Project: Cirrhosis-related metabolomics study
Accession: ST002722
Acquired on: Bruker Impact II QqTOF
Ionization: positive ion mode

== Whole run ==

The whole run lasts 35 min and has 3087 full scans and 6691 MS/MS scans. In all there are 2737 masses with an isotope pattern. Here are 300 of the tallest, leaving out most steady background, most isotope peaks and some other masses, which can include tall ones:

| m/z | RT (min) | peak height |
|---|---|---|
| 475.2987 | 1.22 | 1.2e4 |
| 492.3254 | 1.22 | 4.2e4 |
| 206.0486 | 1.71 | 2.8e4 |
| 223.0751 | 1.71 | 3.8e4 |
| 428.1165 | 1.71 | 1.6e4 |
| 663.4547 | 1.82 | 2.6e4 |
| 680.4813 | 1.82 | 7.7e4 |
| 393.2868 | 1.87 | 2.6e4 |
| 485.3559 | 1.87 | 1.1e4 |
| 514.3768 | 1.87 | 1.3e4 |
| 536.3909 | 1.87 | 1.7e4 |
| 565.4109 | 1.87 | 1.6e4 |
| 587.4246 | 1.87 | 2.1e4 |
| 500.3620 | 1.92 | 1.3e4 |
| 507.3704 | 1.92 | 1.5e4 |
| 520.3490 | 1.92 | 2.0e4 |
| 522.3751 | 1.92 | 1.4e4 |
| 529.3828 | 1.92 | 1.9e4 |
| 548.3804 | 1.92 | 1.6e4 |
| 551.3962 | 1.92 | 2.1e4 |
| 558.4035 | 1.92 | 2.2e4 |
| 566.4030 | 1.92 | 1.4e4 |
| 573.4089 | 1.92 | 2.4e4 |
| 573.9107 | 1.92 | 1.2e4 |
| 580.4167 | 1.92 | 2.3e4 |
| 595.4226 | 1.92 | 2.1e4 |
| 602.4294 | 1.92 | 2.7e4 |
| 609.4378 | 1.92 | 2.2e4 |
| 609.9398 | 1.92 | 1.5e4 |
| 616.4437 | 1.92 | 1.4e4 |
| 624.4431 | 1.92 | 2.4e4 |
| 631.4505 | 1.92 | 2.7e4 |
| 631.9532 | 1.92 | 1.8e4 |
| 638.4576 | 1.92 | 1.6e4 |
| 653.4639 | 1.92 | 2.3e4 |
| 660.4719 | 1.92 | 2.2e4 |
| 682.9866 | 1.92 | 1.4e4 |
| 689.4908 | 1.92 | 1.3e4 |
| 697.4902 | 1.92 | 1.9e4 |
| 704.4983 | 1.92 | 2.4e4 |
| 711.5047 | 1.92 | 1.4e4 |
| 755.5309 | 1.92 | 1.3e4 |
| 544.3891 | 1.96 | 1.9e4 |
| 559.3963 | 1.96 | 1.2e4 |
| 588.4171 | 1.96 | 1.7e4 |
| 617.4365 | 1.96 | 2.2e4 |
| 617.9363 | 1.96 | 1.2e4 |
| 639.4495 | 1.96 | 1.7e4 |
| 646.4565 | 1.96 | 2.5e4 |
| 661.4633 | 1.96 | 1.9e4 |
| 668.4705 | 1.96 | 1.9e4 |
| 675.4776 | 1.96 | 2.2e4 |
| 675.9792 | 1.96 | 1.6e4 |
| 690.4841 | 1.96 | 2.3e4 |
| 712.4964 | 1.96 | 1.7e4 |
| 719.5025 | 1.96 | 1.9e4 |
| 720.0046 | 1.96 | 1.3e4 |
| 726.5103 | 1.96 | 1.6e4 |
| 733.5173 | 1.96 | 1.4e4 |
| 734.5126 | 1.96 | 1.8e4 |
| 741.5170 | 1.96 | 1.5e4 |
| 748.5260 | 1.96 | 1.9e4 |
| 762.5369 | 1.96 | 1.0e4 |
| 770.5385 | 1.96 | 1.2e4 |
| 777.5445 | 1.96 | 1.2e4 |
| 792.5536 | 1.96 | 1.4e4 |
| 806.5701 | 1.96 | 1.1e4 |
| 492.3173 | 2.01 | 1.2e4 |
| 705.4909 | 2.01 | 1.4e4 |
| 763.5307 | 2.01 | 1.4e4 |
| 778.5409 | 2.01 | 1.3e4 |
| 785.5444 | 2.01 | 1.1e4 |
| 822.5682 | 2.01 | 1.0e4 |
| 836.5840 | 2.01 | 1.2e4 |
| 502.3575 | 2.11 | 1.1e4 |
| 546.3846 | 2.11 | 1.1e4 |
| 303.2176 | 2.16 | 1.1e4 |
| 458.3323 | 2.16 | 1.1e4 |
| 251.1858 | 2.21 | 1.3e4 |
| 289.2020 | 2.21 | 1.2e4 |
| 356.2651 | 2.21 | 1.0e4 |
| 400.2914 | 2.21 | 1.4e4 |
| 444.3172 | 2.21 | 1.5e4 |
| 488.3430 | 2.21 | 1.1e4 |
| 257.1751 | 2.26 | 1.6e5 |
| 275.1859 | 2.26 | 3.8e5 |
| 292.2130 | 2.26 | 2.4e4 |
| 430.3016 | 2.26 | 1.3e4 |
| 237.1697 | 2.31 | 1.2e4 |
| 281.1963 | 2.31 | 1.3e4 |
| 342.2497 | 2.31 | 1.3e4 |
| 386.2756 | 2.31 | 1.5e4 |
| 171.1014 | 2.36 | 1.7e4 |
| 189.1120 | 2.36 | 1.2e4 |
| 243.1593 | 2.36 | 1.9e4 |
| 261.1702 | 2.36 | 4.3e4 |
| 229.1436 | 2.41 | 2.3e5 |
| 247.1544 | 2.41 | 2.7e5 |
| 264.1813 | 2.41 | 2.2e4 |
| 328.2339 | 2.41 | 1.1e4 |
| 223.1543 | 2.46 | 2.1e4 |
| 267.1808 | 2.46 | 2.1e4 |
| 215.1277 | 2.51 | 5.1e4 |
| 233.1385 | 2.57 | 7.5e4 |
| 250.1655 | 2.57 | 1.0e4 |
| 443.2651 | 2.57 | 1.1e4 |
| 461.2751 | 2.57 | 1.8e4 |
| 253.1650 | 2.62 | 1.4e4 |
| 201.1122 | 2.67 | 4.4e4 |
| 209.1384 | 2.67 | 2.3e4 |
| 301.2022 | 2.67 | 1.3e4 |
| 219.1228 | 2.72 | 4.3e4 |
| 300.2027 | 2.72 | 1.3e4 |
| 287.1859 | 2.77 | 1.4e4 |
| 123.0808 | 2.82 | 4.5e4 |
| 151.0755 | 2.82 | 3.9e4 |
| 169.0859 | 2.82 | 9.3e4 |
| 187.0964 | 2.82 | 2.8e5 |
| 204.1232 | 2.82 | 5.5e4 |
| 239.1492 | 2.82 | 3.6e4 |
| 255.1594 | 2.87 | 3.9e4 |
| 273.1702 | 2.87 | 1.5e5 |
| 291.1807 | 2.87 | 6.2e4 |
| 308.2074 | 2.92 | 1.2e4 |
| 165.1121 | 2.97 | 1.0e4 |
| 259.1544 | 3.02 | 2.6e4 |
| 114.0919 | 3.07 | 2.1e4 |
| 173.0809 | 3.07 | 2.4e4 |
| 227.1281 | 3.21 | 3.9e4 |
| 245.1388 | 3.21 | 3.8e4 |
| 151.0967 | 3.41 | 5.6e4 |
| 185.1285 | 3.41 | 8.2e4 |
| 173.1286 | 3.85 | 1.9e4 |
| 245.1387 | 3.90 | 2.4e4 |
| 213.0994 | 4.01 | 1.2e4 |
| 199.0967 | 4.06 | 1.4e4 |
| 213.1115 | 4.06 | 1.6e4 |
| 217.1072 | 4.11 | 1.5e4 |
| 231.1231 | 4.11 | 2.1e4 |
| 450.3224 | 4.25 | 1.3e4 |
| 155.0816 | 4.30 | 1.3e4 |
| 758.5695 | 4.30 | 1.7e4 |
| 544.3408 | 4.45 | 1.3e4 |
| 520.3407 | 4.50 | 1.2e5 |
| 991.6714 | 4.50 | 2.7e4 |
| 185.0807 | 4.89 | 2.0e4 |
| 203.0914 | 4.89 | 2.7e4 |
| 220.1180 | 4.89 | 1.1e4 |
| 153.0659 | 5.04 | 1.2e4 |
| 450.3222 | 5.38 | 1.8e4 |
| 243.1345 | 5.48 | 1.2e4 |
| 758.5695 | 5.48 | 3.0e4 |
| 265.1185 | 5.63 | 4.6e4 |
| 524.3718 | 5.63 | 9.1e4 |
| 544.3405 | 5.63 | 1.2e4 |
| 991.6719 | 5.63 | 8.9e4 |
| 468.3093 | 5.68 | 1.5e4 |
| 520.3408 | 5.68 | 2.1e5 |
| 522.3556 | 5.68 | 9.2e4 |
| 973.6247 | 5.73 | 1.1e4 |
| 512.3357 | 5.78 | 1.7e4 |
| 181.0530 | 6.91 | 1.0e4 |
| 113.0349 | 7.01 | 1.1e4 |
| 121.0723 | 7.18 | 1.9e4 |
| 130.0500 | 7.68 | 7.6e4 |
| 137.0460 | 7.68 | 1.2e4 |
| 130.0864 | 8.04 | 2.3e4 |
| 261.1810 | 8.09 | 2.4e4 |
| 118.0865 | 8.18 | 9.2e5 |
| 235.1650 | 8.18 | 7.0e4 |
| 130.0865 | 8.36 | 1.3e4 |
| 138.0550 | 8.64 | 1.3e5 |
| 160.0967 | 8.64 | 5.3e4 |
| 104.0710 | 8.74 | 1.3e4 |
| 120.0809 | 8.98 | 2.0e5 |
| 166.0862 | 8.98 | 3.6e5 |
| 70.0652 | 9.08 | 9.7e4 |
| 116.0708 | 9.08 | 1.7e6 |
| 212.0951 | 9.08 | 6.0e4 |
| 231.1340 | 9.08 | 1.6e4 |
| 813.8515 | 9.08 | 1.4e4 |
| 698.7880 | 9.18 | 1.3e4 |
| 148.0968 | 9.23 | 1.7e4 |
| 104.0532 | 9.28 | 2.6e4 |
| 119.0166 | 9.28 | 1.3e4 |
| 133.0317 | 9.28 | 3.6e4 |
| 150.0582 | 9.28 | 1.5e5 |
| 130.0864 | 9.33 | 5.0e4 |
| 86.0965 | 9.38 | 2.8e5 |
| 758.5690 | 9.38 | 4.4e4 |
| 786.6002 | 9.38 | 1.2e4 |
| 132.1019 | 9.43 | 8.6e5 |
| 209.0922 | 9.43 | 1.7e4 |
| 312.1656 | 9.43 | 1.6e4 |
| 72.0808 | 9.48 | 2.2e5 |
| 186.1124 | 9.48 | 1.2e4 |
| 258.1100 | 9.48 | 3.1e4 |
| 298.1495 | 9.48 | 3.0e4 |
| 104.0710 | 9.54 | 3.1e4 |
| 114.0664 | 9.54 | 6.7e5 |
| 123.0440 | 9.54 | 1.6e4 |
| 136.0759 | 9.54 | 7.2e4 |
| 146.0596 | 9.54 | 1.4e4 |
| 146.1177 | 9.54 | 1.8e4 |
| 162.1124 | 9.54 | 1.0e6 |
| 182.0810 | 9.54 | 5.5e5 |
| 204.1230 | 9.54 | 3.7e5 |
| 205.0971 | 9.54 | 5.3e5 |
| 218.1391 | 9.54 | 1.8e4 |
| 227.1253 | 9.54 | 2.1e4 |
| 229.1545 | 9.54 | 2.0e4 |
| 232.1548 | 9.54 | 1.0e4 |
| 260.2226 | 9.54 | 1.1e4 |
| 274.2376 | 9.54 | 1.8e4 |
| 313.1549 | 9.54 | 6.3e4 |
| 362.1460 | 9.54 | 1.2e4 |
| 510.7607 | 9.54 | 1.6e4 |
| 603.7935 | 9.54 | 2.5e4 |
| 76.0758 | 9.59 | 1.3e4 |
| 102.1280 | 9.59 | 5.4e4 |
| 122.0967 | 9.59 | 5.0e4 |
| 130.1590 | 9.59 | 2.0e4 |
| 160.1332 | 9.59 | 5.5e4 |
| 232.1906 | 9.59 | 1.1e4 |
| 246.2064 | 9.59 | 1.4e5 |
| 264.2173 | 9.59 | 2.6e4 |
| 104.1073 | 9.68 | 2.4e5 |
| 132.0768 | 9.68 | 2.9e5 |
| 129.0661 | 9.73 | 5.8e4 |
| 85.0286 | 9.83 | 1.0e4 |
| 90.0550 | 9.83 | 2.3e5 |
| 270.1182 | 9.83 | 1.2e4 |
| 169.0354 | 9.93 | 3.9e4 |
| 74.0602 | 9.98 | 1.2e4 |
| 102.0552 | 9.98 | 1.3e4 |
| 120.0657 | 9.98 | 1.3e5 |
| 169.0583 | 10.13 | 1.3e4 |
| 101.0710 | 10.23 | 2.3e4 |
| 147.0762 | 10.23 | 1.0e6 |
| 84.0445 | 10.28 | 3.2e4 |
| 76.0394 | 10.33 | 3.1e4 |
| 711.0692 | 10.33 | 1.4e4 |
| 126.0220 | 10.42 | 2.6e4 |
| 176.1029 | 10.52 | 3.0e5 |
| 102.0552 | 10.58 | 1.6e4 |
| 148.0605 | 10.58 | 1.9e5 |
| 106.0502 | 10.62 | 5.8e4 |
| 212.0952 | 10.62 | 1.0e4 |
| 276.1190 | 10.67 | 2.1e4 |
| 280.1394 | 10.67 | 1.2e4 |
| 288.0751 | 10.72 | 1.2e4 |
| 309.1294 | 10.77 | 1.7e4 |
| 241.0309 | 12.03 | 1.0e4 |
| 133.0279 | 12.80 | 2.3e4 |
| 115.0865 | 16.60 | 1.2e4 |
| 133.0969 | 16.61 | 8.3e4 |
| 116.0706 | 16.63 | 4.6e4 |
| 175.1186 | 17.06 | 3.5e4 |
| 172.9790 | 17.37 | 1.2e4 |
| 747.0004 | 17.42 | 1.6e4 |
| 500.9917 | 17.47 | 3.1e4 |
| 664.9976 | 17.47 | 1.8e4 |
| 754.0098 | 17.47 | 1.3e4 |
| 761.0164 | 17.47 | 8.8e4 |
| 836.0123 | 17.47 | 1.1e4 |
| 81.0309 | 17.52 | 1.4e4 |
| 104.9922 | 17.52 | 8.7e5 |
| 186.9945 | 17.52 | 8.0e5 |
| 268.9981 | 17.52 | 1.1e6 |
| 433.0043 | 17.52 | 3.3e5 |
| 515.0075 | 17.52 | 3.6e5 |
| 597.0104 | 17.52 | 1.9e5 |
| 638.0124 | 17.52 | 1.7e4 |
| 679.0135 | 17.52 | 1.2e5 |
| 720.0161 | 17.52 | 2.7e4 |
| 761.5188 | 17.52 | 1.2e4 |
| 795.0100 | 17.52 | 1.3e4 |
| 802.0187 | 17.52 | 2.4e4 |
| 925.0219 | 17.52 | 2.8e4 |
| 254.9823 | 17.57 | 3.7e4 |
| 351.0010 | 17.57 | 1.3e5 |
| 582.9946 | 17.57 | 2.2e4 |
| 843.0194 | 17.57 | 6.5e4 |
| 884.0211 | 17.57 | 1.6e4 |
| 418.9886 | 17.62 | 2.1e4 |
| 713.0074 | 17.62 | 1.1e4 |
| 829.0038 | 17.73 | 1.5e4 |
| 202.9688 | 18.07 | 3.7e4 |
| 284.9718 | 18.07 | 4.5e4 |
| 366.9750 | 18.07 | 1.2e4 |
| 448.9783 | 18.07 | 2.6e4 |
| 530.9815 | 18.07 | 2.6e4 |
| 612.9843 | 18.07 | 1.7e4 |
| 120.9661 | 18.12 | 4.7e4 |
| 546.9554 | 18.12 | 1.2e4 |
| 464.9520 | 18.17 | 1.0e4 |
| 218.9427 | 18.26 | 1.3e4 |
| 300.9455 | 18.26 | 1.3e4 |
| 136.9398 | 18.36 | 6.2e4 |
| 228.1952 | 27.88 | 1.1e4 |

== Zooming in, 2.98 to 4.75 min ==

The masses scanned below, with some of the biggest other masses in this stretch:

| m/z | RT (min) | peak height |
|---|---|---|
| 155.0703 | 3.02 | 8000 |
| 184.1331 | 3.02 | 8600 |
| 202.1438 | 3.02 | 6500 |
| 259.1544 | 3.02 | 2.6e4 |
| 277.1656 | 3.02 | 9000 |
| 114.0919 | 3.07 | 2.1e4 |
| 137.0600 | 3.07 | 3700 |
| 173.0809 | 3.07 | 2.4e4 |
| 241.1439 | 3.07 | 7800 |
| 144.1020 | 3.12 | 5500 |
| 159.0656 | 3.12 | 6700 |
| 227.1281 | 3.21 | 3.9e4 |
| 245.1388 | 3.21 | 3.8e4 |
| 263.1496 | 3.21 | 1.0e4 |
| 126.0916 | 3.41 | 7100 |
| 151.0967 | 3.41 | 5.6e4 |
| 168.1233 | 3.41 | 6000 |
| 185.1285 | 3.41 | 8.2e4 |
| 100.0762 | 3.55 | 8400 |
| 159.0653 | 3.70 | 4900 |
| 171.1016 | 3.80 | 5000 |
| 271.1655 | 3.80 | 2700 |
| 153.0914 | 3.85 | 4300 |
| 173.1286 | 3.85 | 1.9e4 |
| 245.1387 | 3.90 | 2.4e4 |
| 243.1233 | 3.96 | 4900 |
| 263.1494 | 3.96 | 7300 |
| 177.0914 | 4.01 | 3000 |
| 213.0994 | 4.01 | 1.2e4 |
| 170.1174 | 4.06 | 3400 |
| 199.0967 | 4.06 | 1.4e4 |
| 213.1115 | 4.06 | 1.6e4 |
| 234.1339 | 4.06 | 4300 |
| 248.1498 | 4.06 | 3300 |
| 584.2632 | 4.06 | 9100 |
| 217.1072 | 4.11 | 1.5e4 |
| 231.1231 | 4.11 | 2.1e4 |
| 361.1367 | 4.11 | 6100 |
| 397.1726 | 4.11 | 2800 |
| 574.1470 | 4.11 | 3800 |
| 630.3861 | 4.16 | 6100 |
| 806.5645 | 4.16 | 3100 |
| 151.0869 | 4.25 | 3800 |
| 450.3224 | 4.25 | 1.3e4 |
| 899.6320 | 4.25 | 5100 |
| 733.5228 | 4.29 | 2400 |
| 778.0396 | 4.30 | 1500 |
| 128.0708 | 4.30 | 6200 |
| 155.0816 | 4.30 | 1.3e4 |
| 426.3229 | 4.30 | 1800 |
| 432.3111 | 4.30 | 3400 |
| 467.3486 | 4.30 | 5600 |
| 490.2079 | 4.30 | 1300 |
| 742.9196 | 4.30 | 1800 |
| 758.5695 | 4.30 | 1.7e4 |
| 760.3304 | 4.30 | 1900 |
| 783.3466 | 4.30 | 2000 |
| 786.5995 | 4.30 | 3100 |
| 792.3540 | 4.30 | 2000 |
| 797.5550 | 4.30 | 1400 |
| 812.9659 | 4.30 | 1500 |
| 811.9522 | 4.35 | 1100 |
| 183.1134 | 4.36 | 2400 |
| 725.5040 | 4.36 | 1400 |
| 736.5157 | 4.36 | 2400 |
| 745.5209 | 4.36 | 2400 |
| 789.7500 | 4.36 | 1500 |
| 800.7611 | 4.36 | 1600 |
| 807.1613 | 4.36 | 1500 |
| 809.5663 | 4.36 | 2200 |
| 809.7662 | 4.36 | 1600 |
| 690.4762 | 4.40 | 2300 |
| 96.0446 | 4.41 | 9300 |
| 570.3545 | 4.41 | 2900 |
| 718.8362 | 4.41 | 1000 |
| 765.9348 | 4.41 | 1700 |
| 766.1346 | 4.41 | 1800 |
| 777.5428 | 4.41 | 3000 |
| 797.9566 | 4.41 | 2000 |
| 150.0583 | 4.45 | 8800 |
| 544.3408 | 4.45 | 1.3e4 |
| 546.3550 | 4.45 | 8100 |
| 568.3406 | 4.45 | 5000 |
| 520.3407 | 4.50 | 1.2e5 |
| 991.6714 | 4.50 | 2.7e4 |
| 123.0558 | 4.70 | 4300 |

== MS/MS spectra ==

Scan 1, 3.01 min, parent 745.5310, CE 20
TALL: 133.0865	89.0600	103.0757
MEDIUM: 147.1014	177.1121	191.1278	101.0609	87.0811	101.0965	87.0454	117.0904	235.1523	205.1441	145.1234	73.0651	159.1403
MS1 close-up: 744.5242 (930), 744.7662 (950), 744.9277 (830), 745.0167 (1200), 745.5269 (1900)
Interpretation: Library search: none. Ranked ion formulas (unconfirmed): C37H77O14+ 0.15. Fragments with one fitting formula: 145.1234 C8H17O2+, 101.0609 C5H9O2+, 89.0600 C4H9O2+, 87.0454 C4H7O2+. Commonly read as 89.0600 (polyethylene glycol unit), though other structures fit. The spectrum may be mixed.

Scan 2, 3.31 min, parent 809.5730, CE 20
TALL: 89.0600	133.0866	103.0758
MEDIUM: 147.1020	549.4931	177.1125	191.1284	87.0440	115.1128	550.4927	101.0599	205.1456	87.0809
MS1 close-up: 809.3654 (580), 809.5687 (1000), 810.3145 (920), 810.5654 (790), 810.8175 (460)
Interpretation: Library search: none. No confident formula. Fragments with one fitting formula: 115.1128 C7H15O+, 89.0600 C4H9O2+, 87.0440 C4H7O2+. Commonly read as 89.0600 (polyethylene glycol unit), though other structures fit. The spectrum may be mixed.

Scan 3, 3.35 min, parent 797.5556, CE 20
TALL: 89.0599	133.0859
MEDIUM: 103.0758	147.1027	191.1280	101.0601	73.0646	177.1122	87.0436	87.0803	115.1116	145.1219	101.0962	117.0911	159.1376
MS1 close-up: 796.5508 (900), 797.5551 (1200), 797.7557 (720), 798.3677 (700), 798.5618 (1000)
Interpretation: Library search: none. No confident formula. Fragments with one fitting formula: 147.1027 C7H15O3+, 89.0599 C4H9O2+, 87.0436 C4H7O2+. Commonly read as 89.0599 (polyethylene glycol unit), though other structures fit. The spectrum may be mixed.

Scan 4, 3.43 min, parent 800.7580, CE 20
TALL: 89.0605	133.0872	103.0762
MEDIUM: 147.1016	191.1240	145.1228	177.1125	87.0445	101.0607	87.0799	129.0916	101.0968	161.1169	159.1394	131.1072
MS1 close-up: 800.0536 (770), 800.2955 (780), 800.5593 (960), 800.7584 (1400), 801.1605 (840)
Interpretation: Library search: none. No confident formula. Fragments with one fitting formula: 159.1394 C9H19O2+, 101.0607 C5H9O2+, 89.0605 C4H9O2+, 87.0445 C4H7O2+. Commonly read as 89.0605 (polyethylene glycol unit), though other structures fit. The spectrum may be mixed.

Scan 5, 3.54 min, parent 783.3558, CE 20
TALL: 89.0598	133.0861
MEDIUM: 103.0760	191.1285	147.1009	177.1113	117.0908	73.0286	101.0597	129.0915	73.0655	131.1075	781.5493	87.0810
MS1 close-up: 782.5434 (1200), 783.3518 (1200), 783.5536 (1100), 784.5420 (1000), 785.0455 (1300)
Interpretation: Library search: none. No confident formula. Fragments with one fitting formula: 89.0598 C4H9O2+, 73.0286 C3H5O2+. Commonly read as 89.0598 (polyethylene glycol unit), though other structures fit. The spectrum may be mixed.

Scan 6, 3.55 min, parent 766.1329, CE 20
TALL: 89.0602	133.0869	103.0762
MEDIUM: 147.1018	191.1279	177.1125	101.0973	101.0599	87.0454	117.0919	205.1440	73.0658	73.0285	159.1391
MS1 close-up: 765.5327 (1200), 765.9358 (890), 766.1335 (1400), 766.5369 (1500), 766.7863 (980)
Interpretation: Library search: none. No confident formula. Fragments with one fitting formula: 133.0869 C6H13O3+, 103.0762 C5H11O2+, 101.0973 C6H13O+, 89.0602 C4H9O2+, 87.0454 C4H7O2+. Commonly read as 133.0869 (polyethylene glycol unit), 89.0602 (polyethylene glycol unit), though other structures fit. The spectrum may be mixed.

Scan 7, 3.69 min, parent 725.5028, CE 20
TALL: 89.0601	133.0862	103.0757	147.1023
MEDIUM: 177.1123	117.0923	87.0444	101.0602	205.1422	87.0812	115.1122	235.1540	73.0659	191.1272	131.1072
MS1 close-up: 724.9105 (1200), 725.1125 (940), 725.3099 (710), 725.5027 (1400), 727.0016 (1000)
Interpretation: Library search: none. Ranked ion formulas (unconfirmed): C37H73O13+ 0.22. Fragments with one fitting formula: 117.0923 C6H13O2+, 89.0601 C4H9O2+, 87.0812 C5H11O+, 87.0444 C4H7O2+, 73.0659 C4H9O+. Commonly read as 89.0601 (polyethylene glycol unit), though other structures fit. The spectrum may be mixed.

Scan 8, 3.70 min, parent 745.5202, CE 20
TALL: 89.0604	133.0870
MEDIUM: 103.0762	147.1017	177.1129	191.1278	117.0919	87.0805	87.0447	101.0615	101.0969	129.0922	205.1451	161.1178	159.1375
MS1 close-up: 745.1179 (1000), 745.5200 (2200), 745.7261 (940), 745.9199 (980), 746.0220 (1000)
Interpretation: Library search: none. No confident formula. Fragments with one fitting formula: 133.0870 C6H13O3+, 117.0919 C6H13O2+, 103.0762 C5H11O2+, 89.0604 C4H9O2+, 87.0447 C4H7O2+. Commonly read as 133.0870 (polyethylene glycol unit), 89.0604 (polyethylene glycol unit), though other structures fit. The spectrum may be mixed.

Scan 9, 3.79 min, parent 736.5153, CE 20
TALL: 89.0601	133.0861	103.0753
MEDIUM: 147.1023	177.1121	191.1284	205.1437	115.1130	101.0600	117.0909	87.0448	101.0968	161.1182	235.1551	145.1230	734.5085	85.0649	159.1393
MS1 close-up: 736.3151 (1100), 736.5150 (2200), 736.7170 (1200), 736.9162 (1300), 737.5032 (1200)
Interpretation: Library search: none. No confident formula. Fragments with one fitting formula: 161.1182 C8H17O3+, 159.1393 C9H19O2+, 115.1130 C7H15O+, 89.0601 C4H9O2+, 87.0448 C4H7O2+. Commonly read as 89.0601 (polyethylene glycol unit), though other structures fit. The spectrum may be mixed.

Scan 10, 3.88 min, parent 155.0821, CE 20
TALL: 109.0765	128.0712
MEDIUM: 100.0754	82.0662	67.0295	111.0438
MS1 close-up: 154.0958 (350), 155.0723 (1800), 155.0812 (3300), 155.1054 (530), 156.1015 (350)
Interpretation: Likely 1-(cyanomethyl)pyrrolidine-2-carboxylic acid, N#CCN1CCCC1C(=O)O (C7H10N2O2, [M+H]+). (p = 0.72). Class: Carboxylic acids and derivatives.
Chance of each structure for C7H10N2O2 [M+H]+:
  1-(cyanomethyl)pyrrolidine-2-carboxylic acid, N#CCN1CCCC1C(=O)O, p=72%
  none of these, p=28%

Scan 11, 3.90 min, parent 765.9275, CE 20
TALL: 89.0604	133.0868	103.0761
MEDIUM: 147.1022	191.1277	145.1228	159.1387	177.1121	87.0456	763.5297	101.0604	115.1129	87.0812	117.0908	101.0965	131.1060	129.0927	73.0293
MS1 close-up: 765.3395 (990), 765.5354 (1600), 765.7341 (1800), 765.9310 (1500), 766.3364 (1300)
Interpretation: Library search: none. No confident formula. Fragments with one fitting formula: 115.1129 C7H15O+, 89.0604 C4H9O2+, 87.0812 C5H11O+, 73.0293 C3H5O2+. Commonly read as 89.0604 (polyethylene glycol unit), though other structures fit. The spectrum may be mixed.

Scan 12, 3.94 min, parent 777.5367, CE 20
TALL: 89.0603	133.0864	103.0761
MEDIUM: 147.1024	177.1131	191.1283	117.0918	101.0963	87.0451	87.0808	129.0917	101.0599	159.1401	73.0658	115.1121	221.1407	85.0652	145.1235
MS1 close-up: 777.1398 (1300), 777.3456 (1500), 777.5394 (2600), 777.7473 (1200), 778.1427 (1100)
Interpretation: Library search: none. No confident formula. Fragments with one fitting formula: 145.1235 C8H17O2+, 89.0603 C4H9O2+, 87.0451 C4H7O2+, 73.0658 C4H9O+. Commonly read as 89.0603 (polyethylene glycol unit), though other structures fit. The spectrum may be mixed.

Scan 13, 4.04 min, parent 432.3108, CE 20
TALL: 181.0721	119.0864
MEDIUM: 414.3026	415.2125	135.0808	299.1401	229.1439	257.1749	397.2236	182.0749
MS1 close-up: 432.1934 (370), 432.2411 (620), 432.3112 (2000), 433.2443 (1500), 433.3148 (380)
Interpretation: Peaks explained: 414.3026 C26H40NO3+, 119.0864 C9H11+. Ion formula probably C26H42NO4+.

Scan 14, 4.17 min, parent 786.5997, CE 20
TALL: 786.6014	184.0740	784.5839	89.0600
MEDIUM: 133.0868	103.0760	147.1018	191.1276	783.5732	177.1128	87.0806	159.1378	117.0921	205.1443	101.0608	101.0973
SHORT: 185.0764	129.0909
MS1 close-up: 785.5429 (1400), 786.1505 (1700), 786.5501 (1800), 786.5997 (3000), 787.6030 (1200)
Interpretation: Peaks explained: 184.0740 C5H15NO4P+, 103.0760 C5H11O2+. Ion formula probably C44H85NO8P+. (p = 0.80) The spectrum may be mixed.

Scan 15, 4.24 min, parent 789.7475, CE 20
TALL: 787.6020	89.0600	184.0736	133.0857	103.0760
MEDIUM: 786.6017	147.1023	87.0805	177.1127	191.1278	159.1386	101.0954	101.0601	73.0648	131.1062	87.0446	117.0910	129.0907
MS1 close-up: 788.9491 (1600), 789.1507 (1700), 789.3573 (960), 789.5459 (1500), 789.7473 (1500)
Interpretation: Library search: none. No confident formula. Fragments with one fitting formula: 89.0600 C4H9O2+, 87.0446 C4H7O2+. Commonly read as 89.0600 (polyethylene glycol unit), though other structures fit. The spectrum may be mixed.

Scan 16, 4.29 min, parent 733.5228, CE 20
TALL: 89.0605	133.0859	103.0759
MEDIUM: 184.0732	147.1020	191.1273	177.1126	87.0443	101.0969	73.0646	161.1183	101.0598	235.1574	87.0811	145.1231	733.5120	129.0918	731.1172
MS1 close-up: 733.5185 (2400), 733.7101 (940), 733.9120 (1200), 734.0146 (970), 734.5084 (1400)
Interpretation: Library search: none. Ranked ion formulas (unconfirmed): C43H73O9+ 0.18. Fragments with one fitting formula: 161.1183 C8H17O3+, 101.0969 C6H13O+, 89.0605 C4H9O2+, 87.0443 C4H7O2+. Commonly read as 89.0605 (polyethylene glycol unit), though other structures fit. The spectrum may be mixed.

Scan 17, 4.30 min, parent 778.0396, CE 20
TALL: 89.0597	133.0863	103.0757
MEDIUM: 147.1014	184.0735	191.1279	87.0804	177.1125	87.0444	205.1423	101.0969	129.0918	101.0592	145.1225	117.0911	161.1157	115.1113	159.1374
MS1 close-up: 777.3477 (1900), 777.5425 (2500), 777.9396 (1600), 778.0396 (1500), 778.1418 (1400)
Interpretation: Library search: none. No confident formula. Fragments with one fitting formula: 101.0969 C6H13O+, 89.0597 C4H9O2+, 87.0444 C4H7O2+. Commonly read as 89.0597 (polyethylene glycol unit), though other structures fit. The spectrum may be mixed.

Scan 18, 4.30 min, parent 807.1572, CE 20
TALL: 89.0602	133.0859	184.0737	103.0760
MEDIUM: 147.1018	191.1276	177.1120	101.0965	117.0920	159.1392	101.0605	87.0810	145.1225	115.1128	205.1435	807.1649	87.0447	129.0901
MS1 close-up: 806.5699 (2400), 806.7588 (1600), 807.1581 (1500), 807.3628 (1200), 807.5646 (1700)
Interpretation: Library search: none. No confident formula. Fragments with one fitting formula: 159.1392 C9H19O2+, 117.0920 C6H13O2+, 115.1128 C7H15O+, 89.0602 C4H9O2+, 87.0447 C4H7O2+. Commonly read as 89.0602 (polyethylene glycol unit), though other structures fit. The spectrum may be mixed.

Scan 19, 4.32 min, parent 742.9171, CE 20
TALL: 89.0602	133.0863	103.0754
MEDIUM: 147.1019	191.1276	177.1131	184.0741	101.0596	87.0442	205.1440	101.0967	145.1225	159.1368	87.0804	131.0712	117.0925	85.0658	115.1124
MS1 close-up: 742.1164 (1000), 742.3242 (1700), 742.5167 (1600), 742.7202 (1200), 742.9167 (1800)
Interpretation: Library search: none. No confident formula. Fragments with one fitting formula: 131.0712 C6H11O3+, 117.0925 C6H13O2+, 89.0602 C4H9O2+, 87.0442 C4H7O2+, 85.0658 C5H9O+. Commonly read as 89.0602 (polyethylene glycol unit), though other structures fit. The spectrum may be mixed.

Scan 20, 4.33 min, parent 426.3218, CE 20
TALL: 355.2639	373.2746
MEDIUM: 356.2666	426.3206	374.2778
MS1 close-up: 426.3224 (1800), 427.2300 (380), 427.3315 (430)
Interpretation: Peaks explained: 373.2746 C24H37O3+, 355.2639 C24H35O2+. [M+NH4]+ of C24H40O5; probably cholic acid, CC(CCC(=O)O)C1CCC2C3C(O)CC4CC(O)CCC4(C)C3CC(O)C12C or a near isomer. (p = 0.86). Class: Steroids and steroid derivatives.
Chance of each structure for C24H40O5 [M+NH4]+:
  cholic acid, CC(CCC(=O)O)C1CCC2C3C(O)CC4CC(O)CCC4(C)C3CC(O)C12C, p=31%
  avicholic acid, CC(CCC(=O)O)C1C(O)CC2C3C(O)CC4CC(O)CCC4(C)C3CCC21C, p=9%
  1,3,12-Trihydroxycholan-24-oic acid, CC(CCC(=O)O)C1CCC2C3CCC4CC(O)CC(O)C4(C)C3CC(O)C12C, p=8%
  Cygnocholic acid, CC(CCC(=O)O)C1CC(O)C2C3C(O)CC4CC(O)CCC4(C)C3CCC12C, p=6%
  1beta,3alpha,7alpha-Trihydroxy-5beta-cholan-24-oic Acid, CC(CCC(=O)O)C1CCC2C3C(O)CC4CC(O)CC(O)C4(C)C3CCC12C, p=6%
  none of these, p=40%

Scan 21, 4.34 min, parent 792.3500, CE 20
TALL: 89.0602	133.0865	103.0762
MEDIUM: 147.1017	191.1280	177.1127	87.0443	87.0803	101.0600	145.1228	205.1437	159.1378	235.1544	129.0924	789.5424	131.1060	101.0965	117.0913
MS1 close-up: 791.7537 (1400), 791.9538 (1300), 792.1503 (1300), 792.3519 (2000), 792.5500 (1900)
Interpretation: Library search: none. No confident formula. Fragments with one fitting formula: 129.0924 C7H13O2+, 103.0762 C5H11O2+, 89.0602 C4H9O2+, 87.0443 C4H7O2+. Commonly read as 89.0602 (polyethylene glycol unit), though other structures fit. The spectrum may be mixed.

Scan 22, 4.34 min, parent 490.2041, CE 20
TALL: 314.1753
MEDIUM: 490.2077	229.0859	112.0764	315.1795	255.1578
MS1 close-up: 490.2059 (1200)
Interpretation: Assigned ions: 314.1753 C19H24NO3+, 229.0859 C14H13O3+, 112.0764 C6H10NO+. Ion formula probably C25H32NO9+. (p = 0.66)

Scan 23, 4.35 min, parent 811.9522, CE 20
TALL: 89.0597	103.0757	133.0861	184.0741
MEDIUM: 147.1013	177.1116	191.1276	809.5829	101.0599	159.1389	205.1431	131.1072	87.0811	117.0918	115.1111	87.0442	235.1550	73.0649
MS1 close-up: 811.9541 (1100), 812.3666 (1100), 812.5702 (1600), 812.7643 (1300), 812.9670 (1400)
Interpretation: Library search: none. No confident formula. Fragments with one fitting formula: 89.0597 C4H9O2+, 87.0442 C4H7O2+. Commonly read as 89.0597 (polyethylene glycol unit), though other structures fit. The spectrum may be mixed.

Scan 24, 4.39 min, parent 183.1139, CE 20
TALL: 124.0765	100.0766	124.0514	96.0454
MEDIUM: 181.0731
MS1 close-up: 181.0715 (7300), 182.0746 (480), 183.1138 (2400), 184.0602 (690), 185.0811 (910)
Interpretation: Ion formula C9H15N2O2+; adduct and structure open. A better scan would help confirm this. (p = 0.93).
Chance of each structure for C9H14N2O2 [M+H]+:
  CC(=O)NCCCN1CC=CC1=O (in silico), p=11%
  none of these, p=89%

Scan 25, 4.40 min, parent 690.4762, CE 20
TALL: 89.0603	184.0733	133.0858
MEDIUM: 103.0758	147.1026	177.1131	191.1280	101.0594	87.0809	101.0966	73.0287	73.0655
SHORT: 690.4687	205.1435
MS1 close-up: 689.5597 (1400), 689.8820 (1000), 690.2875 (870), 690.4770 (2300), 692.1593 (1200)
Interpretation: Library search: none. No confident formula. Fragments with one fitting formula: 147.1026 C7H15O3+, 89.0603 C4H9O2+, 73.0287 C3H5O2+. Commonly read as 89.0603 (polyethylene glycol unit), though other structures fit. The spectrum may be mixed.

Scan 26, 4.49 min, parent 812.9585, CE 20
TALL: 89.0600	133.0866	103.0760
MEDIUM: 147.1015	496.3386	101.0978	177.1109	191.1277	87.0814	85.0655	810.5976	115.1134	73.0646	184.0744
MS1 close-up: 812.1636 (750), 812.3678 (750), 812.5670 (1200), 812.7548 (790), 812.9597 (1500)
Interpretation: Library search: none. No confident formula. Fragments with one fitting formula: 89.0600 C4H9O2+, 87.0814 C5H11O+. Commonly read as 89.0600 (polyethylene glycol unit), though other structures fit. The spectrum may be mixed.

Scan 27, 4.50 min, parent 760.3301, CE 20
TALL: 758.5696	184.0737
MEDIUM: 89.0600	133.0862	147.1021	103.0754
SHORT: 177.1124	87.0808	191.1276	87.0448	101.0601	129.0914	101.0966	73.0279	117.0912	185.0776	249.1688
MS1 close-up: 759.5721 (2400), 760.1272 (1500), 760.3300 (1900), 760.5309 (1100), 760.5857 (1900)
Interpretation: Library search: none. No confident formula. Fragments with one fitting formula: 89.0600 C4H9O2+, 87.0448 C4H7O2+, 73.0279 C3H5O2+. Commonly read as 89.0600 (polyethylene glycol unit), though other structures fit. The spectrum may be mixed.

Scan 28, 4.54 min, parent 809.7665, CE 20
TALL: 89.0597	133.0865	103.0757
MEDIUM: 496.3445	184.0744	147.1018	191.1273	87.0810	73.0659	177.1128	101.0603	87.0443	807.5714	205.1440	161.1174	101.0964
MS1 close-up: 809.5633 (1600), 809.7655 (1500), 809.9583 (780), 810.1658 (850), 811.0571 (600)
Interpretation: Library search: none. No confident formula. Fragments with one fitting formula: 89.0597 C4H9O2+, 87.0443 C4H7O2+, 73.0659 C4H9O+. Commonly read as 89.0597 (polyethylene glycol unit), though other structures fit. The spectrum may be mixed.

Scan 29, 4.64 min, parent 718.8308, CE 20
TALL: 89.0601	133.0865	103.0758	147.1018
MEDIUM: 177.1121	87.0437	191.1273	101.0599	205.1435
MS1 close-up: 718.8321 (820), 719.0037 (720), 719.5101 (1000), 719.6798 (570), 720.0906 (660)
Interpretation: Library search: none. No confident formula. Fragments with one fitting formula: 89.0601 C4H9O2+, 87.0437 C4H7O2+. Commonly read as 89.0601 (polyethylene glycol unit), though other structures fit. The spectrum may be mixed.

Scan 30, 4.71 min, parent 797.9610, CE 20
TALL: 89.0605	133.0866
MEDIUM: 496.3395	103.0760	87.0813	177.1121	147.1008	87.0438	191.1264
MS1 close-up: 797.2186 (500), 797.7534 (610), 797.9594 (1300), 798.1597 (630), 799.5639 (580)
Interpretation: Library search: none. No confident formula. Fragments with one fitting formula: 89.0605 C4H9O2+, 87.0813 C5H11O+, 87.0438 C4H7O2+. Commonly read as 89.0605 (polyethylene glycol unit), though other structures fit. The spectrum may be mixed.

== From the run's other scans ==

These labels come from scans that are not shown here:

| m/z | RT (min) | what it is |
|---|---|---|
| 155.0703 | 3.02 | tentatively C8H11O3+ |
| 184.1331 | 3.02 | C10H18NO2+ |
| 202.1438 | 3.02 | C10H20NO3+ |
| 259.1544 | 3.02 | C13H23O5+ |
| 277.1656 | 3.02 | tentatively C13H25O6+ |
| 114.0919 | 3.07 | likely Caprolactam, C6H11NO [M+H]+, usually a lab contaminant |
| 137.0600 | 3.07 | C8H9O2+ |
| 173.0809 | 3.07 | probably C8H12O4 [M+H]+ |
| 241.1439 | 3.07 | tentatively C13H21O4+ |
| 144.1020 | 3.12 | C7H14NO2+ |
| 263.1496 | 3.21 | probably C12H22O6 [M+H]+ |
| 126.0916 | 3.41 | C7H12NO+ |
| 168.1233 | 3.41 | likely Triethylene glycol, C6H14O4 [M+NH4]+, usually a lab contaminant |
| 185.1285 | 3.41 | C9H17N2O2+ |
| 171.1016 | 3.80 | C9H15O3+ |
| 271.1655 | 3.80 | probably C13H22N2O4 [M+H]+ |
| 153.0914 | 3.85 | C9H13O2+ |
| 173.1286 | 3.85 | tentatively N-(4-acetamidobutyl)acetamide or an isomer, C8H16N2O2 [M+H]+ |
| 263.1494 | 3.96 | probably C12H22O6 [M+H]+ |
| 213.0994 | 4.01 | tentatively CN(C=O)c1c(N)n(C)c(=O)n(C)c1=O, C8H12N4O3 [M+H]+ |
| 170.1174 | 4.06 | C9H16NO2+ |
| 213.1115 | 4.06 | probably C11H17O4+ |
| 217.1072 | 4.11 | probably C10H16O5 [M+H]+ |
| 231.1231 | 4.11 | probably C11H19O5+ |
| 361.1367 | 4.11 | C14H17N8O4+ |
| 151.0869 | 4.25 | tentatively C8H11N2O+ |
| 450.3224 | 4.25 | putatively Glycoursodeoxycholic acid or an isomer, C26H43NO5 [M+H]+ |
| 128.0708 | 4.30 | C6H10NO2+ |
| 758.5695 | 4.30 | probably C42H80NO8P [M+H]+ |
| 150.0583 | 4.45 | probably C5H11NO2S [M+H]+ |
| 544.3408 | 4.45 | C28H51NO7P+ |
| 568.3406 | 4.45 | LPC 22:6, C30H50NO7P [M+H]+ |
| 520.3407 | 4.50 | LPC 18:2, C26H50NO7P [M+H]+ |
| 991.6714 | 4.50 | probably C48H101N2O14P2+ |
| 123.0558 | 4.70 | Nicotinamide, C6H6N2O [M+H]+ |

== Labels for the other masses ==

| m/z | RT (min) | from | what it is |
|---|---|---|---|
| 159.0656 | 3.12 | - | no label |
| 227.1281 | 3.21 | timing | probably [M+H-2H2O]+ of the molecule that gives 263.1496 (C12H22O6) |
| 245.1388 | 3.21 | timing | probably [M+H-H2O]+ of the molecule that gives 263.1496 (C12H22O6) |
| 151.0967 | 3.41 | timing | probably [M+H]+ of the molecule that gives 168.1233 (likely Triethylene glycol), usually a lab contaminant |
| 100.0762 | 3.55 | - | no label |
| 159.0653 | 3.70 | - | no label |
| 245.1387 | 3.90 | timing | probably [M+H-H2O]+ of the molecule that gives 263.1494 (C12H22O6) |
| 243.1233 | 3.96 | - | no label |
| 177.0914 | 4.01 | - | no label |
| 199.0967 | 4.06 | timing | probably [M+H-H2O]+ of the molecule that gives 217.1072 (C10H16O5) |
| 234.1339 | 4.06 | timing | probably [M+NH4]+ of the molecule that gives 217.1072 (C10H16O5) |
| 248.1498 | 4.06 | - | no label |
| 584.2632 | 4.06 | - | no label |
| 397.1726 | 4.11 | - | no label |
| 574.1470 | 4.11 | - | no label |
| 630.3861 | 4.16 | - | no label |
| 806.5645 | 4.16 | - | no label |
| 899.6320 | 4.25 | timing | probably [2M+H]+ of the molecule that gives 450.3224 (putatively Glycoursodeoxycholic acid or an isomer) |
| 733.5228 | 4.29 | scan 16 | no label |
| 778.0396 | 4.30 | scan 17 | no label |
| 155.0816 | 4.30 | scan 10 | likely 1-(cyanomethyl)pyrrolidine-2-carboxylic acid, C7H10N2O2 [M+H]+ |
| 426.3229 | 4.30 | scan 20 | likely cholic acid or an isomer, C24H40O5 [M+NH4]+ |
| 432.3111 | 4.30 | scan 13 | tentatively C26H42NO4+ |
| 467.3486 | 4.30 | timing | probably [M+NH4]+ of the molecule that gives 450.3224 (putatively Glycoursodeoxycholic acid or an isomer) |
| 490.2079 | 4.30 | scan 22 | tentatively C25H32NO9+ |
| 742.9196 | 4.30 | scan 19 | no label |
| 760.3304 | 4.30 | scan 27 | no label |
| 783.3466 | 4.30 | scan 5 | no label |
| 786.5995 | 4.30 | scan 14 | tentatively C44H85NO8P+ (the spectrum may be mixed) |
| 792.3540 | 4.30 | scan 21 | no label |
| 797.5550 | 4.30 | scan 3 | no label |
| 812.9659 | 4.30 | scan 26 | no label |
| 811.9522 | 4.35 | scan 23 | no label |
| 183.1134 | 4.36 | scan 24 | probably C9H15N2O2+ |
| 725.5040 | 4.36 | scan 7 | no label |
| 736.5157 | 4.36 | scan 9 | no label |
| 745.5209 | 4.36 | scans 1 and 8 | no label |
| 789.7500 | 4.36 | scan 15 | no label |
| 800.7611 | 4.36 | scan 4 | no label |
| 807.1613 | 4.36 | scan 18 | no label |
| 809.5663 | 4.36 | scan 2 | no label |
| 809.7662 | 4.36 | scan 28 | no label |
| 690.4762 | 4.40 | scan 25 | no label |
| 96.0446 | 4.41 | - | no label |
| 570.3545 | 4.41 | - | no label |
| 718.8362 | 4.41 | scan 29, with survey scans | probably an isotope peak of 718.4962 |
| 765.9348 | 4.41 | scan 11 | no label |
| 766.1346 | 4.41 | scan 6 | no label |
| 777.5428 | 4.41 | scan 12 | no label |
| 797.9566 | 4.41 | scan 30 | no label |
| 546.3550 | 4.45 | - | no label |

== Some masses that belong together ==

- At 3.21 min, 3 masses probably come from one molecule, C12H22O6: 263.1496 [M+H]+, 245.1388 [M+H-H2O]+ and 227.1281 [M+H-2H2O]+.
- At 3.41 min, 2 masses probably come from one molecule, likely Triethylene glycol (C6H14O4), usually a lab contaminant: 168.1233 [M+NH4]+ and 151.0967 [M+H]+.
- At 3.96 min, 2 masses probably come from one molecule, C12H22O6: 263.1494 [M+H]+ and 245.1387 [M+H-H2O]+.
- At 4.11 min, 3 masses probably come from one molecule, C10H16O5: 217.1072 [M+H]+, 234.1339 [M+NH4]+ and 199.0967 [M+H-H2O]+.
- At 4.25 min, 3 masses probably come from one molecule, putatively Glycoursodeoxycholic acid or an isomer (C26H43NO5): 450.3224 [M+H]+, 467.3486 [M+NH4]+ and 899.6320 [2M+H]+.